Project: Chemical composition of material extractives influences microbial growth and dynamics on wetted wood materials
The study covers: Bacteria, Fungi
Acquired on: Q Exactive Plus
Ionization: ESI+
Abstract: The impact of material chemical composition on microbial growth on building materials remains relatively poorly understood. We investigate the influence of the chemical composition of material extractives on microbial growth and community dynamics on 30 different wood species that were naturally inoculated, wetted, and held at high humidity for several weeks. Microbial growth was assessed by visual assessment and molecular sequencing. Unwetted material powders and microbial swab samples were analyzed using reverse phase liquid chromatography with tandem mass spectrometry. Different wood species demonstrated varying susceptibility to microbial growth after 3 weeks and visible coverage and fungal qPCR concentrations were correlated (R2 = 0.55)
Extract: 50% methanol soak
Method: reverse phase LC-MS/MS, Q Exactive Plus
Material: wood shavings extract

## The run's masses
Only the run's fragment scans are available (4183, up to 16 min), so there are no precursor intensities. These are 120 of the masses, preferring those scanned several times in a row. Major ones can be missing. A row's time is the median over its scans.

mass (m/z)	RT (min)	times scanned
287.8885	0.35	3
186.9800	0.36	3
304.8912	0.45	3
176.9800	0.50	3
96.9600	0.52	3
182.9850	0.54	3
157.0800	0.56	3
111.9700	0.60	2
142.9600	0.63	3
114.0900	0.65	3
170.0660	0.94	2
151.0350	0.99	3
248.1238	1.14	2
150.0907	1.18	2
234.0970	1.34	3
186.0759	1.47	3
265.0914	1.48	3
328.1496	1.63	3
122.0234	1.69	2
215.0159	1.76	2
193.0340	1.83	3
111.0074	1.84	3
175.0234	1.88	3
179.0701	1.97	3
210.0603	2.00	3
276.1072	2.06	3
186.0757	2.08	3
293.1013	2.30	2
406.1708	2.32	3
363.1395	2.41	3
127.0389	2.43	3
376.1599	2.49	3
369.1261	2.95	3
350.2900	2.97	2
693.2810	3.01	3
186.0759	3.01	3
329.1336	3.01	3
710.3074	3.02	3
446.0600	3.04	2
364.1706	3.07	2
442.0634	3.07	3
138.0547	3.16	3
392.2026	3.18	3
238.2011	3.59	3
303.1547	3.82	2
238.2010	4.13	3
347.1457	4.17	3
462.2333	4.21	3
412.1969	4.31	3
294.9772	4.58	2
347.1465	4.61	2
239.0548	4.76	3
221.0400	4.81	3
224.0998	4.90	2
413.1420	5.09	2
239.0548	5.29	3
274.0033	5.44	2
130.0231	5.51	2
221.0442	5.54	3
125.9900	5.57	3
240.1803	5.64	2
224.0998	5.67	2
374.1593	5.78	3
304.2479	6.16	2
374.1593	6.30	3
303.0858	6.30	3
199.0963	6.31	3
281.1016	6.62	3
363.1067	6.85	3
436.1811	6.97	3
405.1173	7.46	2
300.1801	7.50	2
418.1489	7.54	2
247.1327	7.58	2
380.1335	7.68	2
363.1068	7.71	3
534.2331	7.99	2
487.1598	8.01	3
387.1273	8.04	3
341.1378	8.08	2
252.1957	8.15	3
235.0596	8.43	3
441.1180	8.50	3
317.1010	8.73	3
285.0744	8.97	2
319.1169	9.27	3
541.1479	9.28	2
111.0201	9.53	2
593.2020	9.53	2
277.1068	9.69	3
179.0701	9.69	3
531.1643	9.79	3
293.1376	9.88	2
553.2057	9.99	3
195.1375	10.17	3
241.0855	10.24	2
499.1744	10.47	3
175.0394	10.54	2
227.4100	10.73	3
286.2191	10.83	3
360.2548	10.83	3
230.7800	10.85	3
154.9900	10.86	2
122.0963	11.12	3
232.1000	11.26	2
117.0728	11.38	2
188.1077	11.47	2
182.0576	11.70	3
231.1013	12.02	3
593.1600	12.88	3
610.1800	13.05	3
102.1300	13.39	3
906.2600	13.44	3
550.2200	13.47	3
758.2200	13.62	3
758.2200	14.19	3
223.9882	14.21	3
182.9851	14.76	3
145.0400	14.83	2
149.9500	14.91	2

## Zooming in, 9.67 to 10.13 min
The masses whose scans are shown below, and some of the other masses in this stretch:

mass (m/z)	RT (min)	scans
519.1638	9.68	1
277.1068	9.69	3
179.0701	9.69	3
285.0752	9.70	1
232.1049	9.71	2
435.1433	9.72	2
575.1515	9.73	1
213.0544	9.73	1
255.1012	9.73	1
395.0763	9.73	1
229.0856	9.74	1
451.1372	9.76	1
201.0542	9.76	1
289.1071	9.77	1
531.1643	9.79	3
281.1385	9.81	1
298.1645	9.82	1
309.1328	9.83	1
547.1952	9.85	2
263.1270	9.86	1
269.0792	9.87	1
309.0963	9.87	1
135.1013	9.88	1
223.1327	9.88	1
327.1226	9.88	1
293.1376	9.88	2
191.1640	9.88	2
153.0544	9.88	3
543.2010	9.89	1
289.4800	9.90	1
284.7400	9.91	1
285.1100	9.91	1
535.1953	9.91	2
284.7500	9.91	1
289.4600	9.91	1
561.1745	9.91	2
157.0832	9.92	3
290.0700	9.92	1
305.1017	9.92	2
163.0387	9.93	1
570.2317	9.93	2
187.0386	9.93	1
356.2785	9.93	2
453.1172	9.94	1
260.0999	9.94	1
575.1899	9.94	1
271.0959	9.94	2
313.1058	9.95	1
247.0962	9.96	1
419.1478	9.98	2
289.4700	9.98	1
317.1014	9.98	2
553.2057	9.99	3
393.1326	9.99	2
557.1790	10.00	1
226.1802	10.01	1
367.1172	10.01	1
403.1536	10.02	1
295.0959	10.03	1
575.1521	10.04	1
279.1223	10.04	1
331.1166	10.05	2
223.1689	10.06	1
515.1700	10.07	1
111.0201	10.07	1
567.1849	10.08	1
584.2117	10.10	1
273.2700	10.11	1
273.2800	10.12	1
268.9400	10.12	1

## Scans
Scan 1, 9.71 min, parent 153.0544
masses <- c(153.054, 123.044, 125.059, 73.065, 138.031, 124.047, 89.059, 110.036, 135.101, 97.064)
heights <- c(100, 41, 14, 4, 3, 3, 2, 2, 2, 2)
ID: The ion is C8H9O3+. Estimated probability 1.00.
Peak formulas, by exact mass: 97.064 C6H9O+; 123.044 C7H7O2+; 125.059 C7H9O2+; 153.054 precursor

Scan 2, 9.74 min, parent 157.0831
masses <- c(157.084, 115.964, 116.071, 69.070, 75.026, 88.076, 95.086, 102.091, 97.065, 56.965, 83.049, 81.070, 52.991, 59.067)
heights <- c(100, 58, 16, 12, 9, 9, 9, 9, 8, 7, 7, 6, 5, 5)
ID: Fragments with one fitting formula: 116.071 C5H10NO2+, 88.076 C4H10NO+.

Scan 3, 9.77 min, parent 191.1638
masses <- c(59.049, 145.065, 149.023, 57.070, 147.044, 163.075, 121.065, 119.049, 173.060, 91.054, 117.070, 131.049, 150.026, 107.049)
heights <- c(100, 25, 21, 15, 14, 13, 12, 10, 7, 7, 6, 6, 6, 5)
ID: Tentative composition C10H23O3+. Estimated probability 0.58.
Peak formulas, by exact mass: 57.070 C4H9+; 59.049 C3H7O+

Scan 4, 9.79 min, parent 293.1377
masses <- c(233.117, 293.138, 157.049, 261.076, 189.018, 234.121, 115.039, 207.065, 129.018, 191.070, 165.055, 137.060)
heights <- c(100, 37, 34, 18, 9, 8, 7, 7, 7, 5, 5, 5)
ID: Tentative composition C16H21O5+. Estimated probability 0.71.
Peak formulas, by exact mass: 115.039 C5H7O3+; 129.018 C5H5O4+; 137.060 C8H9O2+; 157.049 C7H9O4+; 165.055 C9H9O3+; 191.070 C11H11O3+; 207.065 C11H11O4+; 233.117 C14H17O3+; 293.138 precursor

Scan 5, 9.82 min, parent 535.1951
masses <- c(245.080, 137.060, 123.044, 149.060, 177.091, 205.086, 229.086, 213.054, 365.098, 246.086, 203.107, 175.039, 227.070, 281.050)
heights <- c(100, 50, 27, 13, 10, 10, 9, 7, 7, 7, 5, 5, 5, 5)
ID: Likely formula C30H30O9 ([M+H]+, ion C30H31O9+). A better scan would help confirm this. Estimated probability 0.75.
Ranked candidates for C30H30O9 [M+H]+: COc1cc(C2Oc3c(OC)cc(C4Oc5c(OC)cc(C=CC=O)cc5C4CO)cc3C2CO)ccc1O 35%; not listed 65%
Peak formulas, by exact mass: 123.044 C7H7O2+; 137.060 C8H9O2+; 149.060 C9H9O2+; 175.039 C10H7O3+; 177.091 C11H13O2+; 203.107 C13H15O2+; 205.086 C12H13O3+; 213.054 C13H9O3+; 227.070 C14H11O3+; 229.086 C14H13O3+; 245.080 C14H13O4+

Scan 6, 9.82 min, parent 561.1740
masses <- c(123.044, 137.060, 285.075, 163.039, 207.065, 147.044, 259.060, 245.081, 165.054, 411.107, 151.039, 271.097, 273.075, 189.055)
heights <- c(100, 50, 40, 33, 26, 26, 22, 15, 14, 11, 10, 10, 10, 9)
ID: Likely formula C31H28O10 ([M+H]+, ion C31H29O10+). Estimated probability 0.97.
Peak formulas, by exact mass: 123.044 C7H7O2+; 137.060 C8H9O2+; 147.044 C9H7O2+; 151.039 C8H7O3+; 163.039 C9H7O3+; 165.054 C9H9O3+; 189.055 C11H9O3+; 207.065 C11H11O4+; 245.081 C14H13O4+; 259.060 C14H11O5+; 271.097 C16H15O4+; 273.075 C15H13O5+; 285.075 C16H13O5+; 411.107 C22H19O8+

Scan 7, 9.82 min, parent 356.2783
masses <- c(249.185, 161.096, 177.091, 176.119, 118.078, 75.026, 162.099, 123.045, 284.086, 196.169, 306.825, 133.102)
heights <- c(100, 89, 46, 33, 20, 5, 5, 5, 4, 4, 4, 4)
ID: Tentative composition C20H38NO4+. Estimated probability 0.78.
Peak formulas, by exact mass: 123.045 C7H7O2+; 133.102 C10H13+; 161.096 C11H13O+; 177.091 C11H13O2+; 196.169 C12H22NO+

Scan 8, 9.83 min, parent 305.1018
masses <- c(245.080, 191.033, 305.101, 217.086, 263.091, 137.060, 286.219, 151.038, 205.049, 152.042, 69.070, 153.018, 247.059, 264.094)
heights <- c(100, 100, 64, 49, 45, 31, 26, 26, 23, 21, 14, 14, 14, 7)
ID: Likely formula C16H16O6 ([M+H]+, ion C16H17O6+). Estimated probability 0.95.
Peak formulas, by exact mass: 69.070 C5H9+; 137.060 C8H9O2+; 151.038 C8H7O3+; 153.018 C7H5O4+; 191.033 C10H7O4+; 205.049 C11H9O4+; 217.086 C13H13O3+; 245.080 C14H13O4+; 247.059 C13H11O5+; 263.091 C14H15O5+; 305.101 precursor

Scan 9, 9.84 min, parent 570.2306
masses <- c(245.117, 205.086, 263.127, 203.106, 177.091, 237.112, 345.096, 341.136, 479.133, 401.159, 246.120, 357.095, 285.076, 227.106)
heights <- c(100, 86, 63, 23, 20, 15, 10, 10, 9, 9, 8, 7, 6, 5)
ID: Tentative composition C30H36NO10+. A better scan would help confirm this. Estimated probability 0.65.
Peak formulas, by exact mass: 177.091 C11H13O2+; 203.106 C13H15O2+; 205.086 C12H13O3+; 227.106 C15H15O2+; 237.112 C13H17O4+; 245.117 C15H17O3+; 263.127 C15H19O4+; 285.076 C16H13O5+; 341.136 C20H21O5+; 345.096 C18H17O7+; 357.095 C19H17O7+; 401.159 C22H25O7+

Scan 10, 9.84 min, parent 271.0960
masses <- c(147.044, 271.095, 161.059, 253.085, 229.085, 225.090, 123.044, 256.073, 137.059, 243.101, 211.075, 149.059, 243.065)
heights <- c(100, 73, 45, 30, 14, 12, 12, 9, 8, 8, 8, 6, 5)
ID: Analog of Brazilein (O=C1C=CC2=C3c4cc(O)c(O)cc4CC3(O)COC2=C1); mass difference -13.9793, +H2 -O. Likely C16H14O4, observed as [M+H]+. The link is tentative.
Peak formulas, by exact mass: 123.044 C7H7O2+; 137.059 C8H9O2+; 147.044 C9H7O2+; 161.059 C10H9O2+; 211.075 C14H11O2+; 225.090 C15H13O2+; 243.101 C15H15O3+; 253.085 C16H13O3+; 271.095 precursor

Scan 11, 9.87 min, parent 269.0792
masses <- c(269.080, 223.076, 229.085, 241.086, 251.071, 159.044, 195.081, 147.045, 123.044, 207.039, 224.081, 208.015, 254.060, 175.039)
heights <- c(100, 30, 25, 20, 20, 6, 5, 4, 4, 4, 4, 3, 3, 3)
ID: Tentative composition C16H13O4+. Estimated probability 0.83.
Ranked candidates for C16H12O4 [M+H]+: 2-(8-methyl-9-oxoxanthen-4-yl)acetic acid, Cc1cccc2oc3c(CC(=O)O)cccc3c(=O)c12 9%; 2-(1-methyl-9-oxoxanthen-2-yl)acetic acid, Cc1c(CC(=O)O)ccc2oc3ccccc3c(=O)c12 4%; not listed 87%
Peak formulas, by exact mass: 123.044 C7H7O2+; 147.045 C9H7O2+; 159.044 C10H7O2+; 175.039 C10H7O3+; 195.081 C14H11O+; 223.076 C15H11O2+; 241.086 C15H13O3+; 251.071 C16H11O3+; 269.080 precursor

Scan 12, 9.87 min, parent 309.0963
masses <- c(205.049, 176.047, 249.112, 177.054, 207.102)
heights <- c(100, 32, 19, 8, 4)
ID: Tentative composition C15H17O7+. Estimated probability 0.61.
Peak formulas, by exact mass: 177.054 C10H9O3+; 205.049 C11H9O4+; 207.102 C12H15O3+

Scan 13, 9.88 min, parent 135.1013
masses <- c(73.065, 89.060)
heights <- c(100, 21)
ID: Likely 2-(2-Ethoxyethoxy)ethanol, CCOCCOCCO (C6H14O3, [M+H]+). Estimated probability 0.80.
Ranked candidates for C6H14O3 [M+H]+: 2-(2-Ethoxyethoxy)ethanol, CCOCCOCCO 80%; not listed 20%
Peak formulas, by exact mass: 73.065 C4H9O+ from *CCOCC; 89.060 C4H9O2+

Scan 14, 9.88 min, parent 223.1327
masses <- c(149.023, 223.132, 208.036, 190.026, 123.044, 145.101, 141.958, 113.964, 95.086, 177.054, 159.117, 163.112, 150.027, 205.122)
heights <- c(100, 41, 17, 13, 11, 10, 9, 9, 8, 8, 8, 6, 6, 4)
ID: Likely formula C13H18O3 ([M+H]+, ion C13H19O3+).

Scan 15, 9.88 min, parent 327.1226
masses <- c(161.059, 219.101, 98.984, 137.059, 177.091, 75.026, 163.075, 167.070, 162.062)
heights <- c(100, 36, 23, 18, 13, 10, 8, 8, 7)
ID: The ion is C19H19O5+. A better scan would help confirm this. Estimated probability 0.92.
Peak formulas, by exact mass: 137.059 C8H9O2+; 161.059 C10H9O2+; 163.075 C10H11O2+; 167.070 C9H11O3+; 177.091 C11H13O2+; 219.101 C13H15O3+

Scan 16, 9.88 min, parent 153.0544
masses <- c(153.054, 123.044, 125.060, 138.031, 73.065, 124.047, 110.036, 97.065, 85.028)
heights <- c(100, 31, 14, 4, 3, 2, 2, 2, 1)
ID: The ion is C8H9O3+. Estimated probability 1.00.
Ranked candidates for C8H8O3 [M+H]+: Vanillin, COc1cc(C=O)ccc1O 9%; 2-(methoxymethyl)cyclohexa-2,5-diene-1,4-dione, COCC1=CC(=O)C=CC1=O 9%; 3,4-Methylenedioxyanisole, COc1ccc2c(c1)OCO2 8%; 4-Hydroxy-2-methoxybenzaldehyde, COc1cc(O)ccc1C=O 6%; COc1cccc2c1OCO2 4%; not listed 64%
Peak formulas, by exact mass: 85.028 C4H5O2+; 97.065 C6H9O+; 123.044 C7H7O2+; 125.060 C7H9O2+; 153.054 precursor

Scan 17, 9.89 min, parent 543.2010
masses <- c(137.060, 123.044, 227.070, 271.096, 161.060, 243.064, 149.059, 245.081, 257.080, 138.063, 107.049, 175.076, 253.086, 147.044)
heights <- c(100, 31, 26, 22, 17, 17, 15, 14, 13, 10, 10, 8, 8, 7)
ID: The ion is C32H31O8+. Estimated probability 0.99.
Peak formulas, by exact mass: 107.049 C7H7O+; 123.044 C7H7O2+; 137.060 C8H9O2+; 147.044 C9H7O2+; 149.059 C9H9O2+; 161.060 C10H9O2+; 175.076 C11H11O2+; 227.070 C14H11O3+; 243.064 C14H11O4+; 245.081 C14H13O4+; 253.086 C16H13O3+; 257.080 C15H13O4+; 271.096 C16H15O4+

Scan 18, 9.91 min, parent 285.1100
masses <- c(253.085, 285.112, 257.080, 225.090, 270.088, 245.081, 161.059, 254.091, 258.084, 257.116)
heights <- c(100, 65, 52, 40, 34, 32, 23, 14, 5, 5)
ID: Likely formula C17H16O4 ([M+H]+, ion C17H17O4+). Estimated probability 0.71.
Peak formulas, by exact mass: 161.059 C10H9O2+; 225.090 C15H13O2+; 245.081 C14H13O4+; 253.085 C16H13O3+; 257.080 C15H13O4+; 257.116 C16H17O3+; 285.112 precursor

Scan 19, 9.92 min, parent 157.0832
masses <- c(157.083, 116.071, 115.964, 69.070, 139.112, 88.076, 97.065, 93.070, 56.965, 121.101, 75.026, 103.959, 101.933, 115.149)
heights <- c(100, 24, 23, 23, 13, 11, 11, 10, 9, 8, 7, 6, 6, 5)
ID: Tentative composition C6H14NaO3+. The call may need more than this one scan.

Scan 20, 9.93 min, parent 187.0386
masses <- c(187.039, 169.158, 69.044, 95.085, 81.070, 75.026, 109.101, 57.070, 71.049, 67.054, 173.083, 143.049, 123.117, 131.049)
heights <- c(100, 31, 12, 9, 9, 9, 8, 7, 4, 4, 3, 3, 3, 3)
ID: The ion is C11H7O3+. A better scan would help confirm this.

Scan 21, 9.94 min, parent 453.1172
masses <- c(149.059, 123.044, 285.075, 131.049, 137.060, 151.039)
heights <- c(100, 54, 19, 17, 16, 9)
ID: Tentative formulas, best first: C19H21N2O11+ 0.11.

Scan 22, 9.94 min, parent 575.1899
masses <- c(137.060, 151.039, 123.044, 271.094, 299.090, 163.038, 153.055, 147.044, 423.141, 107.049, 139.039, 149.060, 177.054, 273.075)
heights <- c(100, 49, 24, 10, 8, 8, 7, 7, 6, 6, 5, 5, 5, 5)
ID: Tentative composition C30H32NaO10+. This ion alone may not settle the call. Estimated probability 0.55.
Peak formulas, by exact mass: 107.049 C7H7O+; 123.044 C7H7O2+; 137.060 C8H9O2+; 139.039 C7H7O3+; 147.044 C9H7O2+; 149.060 C9H9O2+; 151.039 C8H7O3+; 153.055 C8H9O3+; 163.038 C9H7O3+; 177.054 C10H9O3+

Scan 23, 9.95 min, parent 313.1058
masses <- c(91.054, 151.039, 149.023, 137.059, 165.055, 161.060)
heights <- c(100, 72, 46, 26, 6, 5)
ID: Tentative composition C18H17O5+. Estimated probability 0.65.
Peak formulas, by exact mass: 91.054 C7H7+; 137.059 C8H9O2+; 149.023 C8H5O3+; 151.039 C8H7O3+; 161.060 C10H9O2+; 165.055 C9H9O3+

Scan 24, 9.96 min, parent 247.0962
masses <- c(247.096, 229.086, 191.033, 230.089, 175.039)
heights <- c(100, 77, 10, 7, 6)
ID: C14H14O4, [M+H]+: Marmesin or an isomer (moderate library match). CC(C)(O)C1Cc2cc3ccc(=O)oc3cc2O1 Could also be Aegelinol (CC1(C)Oc2cc3oc(=O)ccc3cc2CC1O).
Peak formulas, by exact mass: 175.039 C10H7O3+; 229.086 C14H13O3+; 247.096 precursor

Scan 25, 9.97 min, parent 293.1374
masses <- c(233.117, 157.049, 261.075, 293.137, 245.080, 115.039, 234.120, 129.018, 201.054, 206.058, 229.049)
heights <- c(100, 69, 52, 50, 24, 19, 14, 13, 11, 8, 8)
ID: Tentative composition C16H21O5+. Estimated probability 0.71.
Peak formulas, by exact mass: 115.039 C5H7O3+; 129.018 C5H5O4+; 157.049 C7H9O4+; 233.117 C14H17O3+; 245.080 C14H13O4+; 293.137 precursor

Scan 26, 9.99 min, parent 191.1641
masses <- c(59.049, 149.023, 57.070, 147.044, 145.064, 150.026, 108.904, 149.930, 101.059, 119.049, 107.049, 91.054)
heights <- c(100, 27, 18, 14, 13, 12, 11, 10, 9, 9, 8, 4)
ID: Likely formula C10H22O3 ([M+H]+, ion C10H23O3+). Estimated probability 0.93.
Ranked candidates for C10H22O3 [M+H]+: 1-(1-butoxypropan-2-yloxy)propan-2-ol, CCCCOCC(C)OCC(C)O 17%; 3-(3-butoxypropoxy)propan-1-ol, CCCCOCCCOCCCO (in silico) 3%; not listed 80%
Peak formulas, by exact mass: 57.070 C4H9+; 59.049 C3H7O+; 101.059 C5H9O2+

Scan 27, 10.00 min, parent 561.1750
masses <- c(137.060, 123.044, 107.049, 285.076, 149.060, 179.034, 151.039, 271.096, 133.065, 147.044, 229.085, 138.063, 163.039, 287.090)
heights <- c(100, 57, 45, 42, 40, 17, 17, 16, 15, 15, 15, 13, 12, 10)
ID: Likely formula C31H28O10 ([M+H]+, ion C31H29O10+). Estimated probability 0.96.
Peak formulas, by exact mass: 107.049 C7H7O+; 123.044 C7H7O2+; 133.065 C9H9O+; 137.060 C8H9O2+; 147.044 C9H7O2+; 149.060 C9H9O2+; 151.039 C8H7O3+; 163.039 C9H7O3+; 179.034 C9H7O4+; 229.085 C14H13O3+; 271.096 C16H15O4+; 285.076 C16H13O5+; 287.090 C16H15O5+

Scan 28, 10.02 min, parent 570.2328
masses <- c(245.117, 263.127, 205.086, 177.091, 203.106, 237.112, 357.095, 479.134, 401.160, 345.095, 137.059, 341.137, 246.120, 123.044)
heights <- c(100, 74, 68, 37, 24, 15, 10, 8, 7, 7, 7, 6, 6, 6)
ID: Likely formula C30H32O10 ([M+NH4]+, ion C30H36NO10+). A better scan would help confirm this. Estimated probability 0.92.
Peak formulas, by exact mass: 123.044 C7H7O2+; 137.059 C8H9O2+; 177.091 C11H13O2+; 203.106 C13H15O2+; 205.086 C12H13O3+; 237.112 C13H17O4+; 245.117 C15H17O3+; 263.127 C15H19O4+; 341.137 C20H21O5+; 345.095 C18H17O7+; 357.095 C19H17O7+; 401.160 C22H25O7+

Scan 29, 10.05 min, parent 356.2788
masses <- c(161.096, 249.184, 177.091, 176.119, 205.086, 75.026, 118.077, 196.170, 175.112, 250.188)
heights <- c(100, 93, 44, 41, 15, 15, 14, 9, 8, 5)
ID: Tentatively 1,4-bis(2-tert-butylperoxypropan-2-yl)benzene, CC(C)(C)OOC(C)(C)c1ccc(C(C)(C)OOC(C)(C)C)cc1 (C20H34O4, [M+NH4]+). Estimated probability 0.55.
Ranked candidates for C20H34O4 [M+NH4]+: 1,4-bis(2-tert-butylperoxypropan-2-yl)benzene, CC(C)(C)OOC(C)(C)c1ccc(C(C)(C)OOC(C)(C)C)cc1 55%; not listed 45%
Peak formulas, by exact mass: 161.096 C11H13O+; 175.112 C12H15O+; 177.091 C11H13O2+; 196.170 C12H22NO+

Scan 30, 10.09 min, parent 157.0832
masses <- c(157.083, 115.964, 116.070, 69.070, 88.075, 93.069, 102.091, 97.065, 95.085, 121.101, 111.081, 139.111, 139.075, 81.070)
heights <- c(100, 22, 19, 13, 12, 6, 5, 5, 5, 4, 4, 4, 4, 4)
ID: Tentative composition C6H14NaO3+. The call may need more than this one scan.

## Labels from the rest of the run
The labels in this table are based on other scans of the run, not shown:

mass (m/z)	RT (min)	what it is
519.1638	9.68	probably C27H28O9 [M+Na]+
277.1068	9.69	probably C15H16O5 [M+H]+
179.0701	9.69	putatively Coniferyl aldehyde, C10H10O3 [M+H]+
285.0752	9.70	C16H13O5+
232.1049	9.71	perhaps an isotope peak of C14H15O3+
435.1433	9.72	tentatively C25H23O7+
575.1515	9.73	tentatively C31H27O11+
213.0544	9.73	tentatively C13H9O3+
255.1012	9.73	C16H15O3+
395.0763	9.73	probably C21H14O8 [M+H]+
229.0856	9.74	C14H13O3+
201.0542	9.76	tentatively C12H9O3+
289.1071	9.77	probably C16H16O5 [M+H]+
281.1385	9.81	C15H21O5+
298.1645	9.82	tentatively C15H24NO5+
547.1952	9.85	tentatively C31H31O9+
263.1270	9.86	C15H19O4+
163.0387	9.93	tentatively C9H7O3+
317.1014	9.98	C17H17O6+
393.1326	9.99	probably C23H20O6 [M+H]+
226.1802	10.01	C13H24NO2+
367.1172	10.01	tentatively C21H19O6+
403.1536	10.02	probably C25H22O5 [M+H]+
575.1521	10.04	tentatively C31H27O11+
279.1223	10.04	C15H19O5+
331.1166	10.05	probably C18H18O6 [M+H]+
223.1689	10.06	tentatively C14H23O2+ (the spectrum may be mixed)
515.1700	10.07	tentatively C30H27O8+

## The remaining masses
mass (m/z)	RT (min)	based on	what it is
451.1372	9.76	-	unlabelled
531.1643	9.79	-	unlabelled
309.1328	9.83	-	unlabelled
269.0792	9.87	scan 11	tentatively C16H13O4+
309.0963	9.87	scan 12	tentatively C15H17O7+
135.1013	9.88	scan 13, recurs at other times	likely 2-(2-Ethoxyethoxy)ethanol, C6H14O3 [M+H]+, usually a lab contaminant (perhaps background, or a peak's tail)
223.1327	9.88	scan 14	probably C13H18O3 [M+H]+
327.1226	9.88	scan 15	probably C19H19O5+
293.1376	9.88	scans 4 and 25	tentatively C16H21O5+
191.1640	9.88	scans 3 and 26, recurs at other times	probably C10H22O3 [M+H]+ (perhaps background, or a peak's tail)
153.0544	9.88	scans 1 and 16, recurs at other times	C8H9O3+ (perhaps background, or a peak's tail)
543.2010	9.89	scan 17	C32H31O8+
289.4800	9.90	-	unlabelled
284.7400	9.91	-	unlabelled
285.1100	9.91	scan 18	probably C17H16O4 [M+H]+
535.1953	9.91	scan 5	probably C30H30O9 [M+H]+
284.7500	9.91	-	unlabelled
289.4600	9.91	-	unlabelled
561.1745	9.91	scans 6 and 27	probably C31H28O10 [M+H]+
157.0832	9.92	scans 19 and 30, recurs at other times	tentatively C6H14NaO3+ (perhaps background, or a peak's tail)
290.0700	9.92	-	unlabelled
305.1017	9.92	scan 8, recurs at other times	probably C16H16O6 [M+H]+ (perhaps background, or a peak's tail)
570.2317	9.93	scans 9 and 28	probably C30H32O10 [M+NH4]+
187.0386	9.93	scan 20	probably C11H7O3+
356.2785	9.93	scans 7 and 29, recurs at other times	tentatively 1,4-bis(2-tert-butylperoxypropan-2-yl)benzene, C20H34O4 [M+NH4]+, usually a lab contaminant (perhaps background, or a peak's tail)
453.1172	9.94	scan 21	unlabelled
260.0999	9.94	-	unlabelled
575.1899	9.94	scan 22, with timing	probably [M+Na]+ of the molecule that gives 570.2317 (C30H32O10)
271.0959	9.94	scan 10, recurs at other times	probably C16H14O4 [M+H]+ (perhaps background, or a peak's tail)
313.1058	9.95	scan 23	tentatively C18H17O5+
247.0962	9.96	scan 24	tentatively Marmesin or an isomer, C14H14O4 [M+H]+
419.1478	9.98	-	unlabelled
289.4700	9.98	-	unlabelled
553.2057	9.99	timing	probably [M+H]+ of the molecule that gives 570.2317 (C30H32O10)
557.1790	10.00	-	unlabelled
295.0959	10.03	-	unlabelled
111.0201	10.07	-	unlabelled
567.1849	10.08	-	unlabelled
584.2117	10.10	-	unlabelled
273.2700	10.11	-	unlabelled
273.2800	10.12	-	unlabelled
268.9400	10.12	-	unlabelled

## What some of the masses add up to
- At 9.93 min, 3 masses probably come from one molecule, C30H32O10: 570.2317 [M+NH4]+, 553.2057 [M+H]+ and 575.1899 [M+Na]+.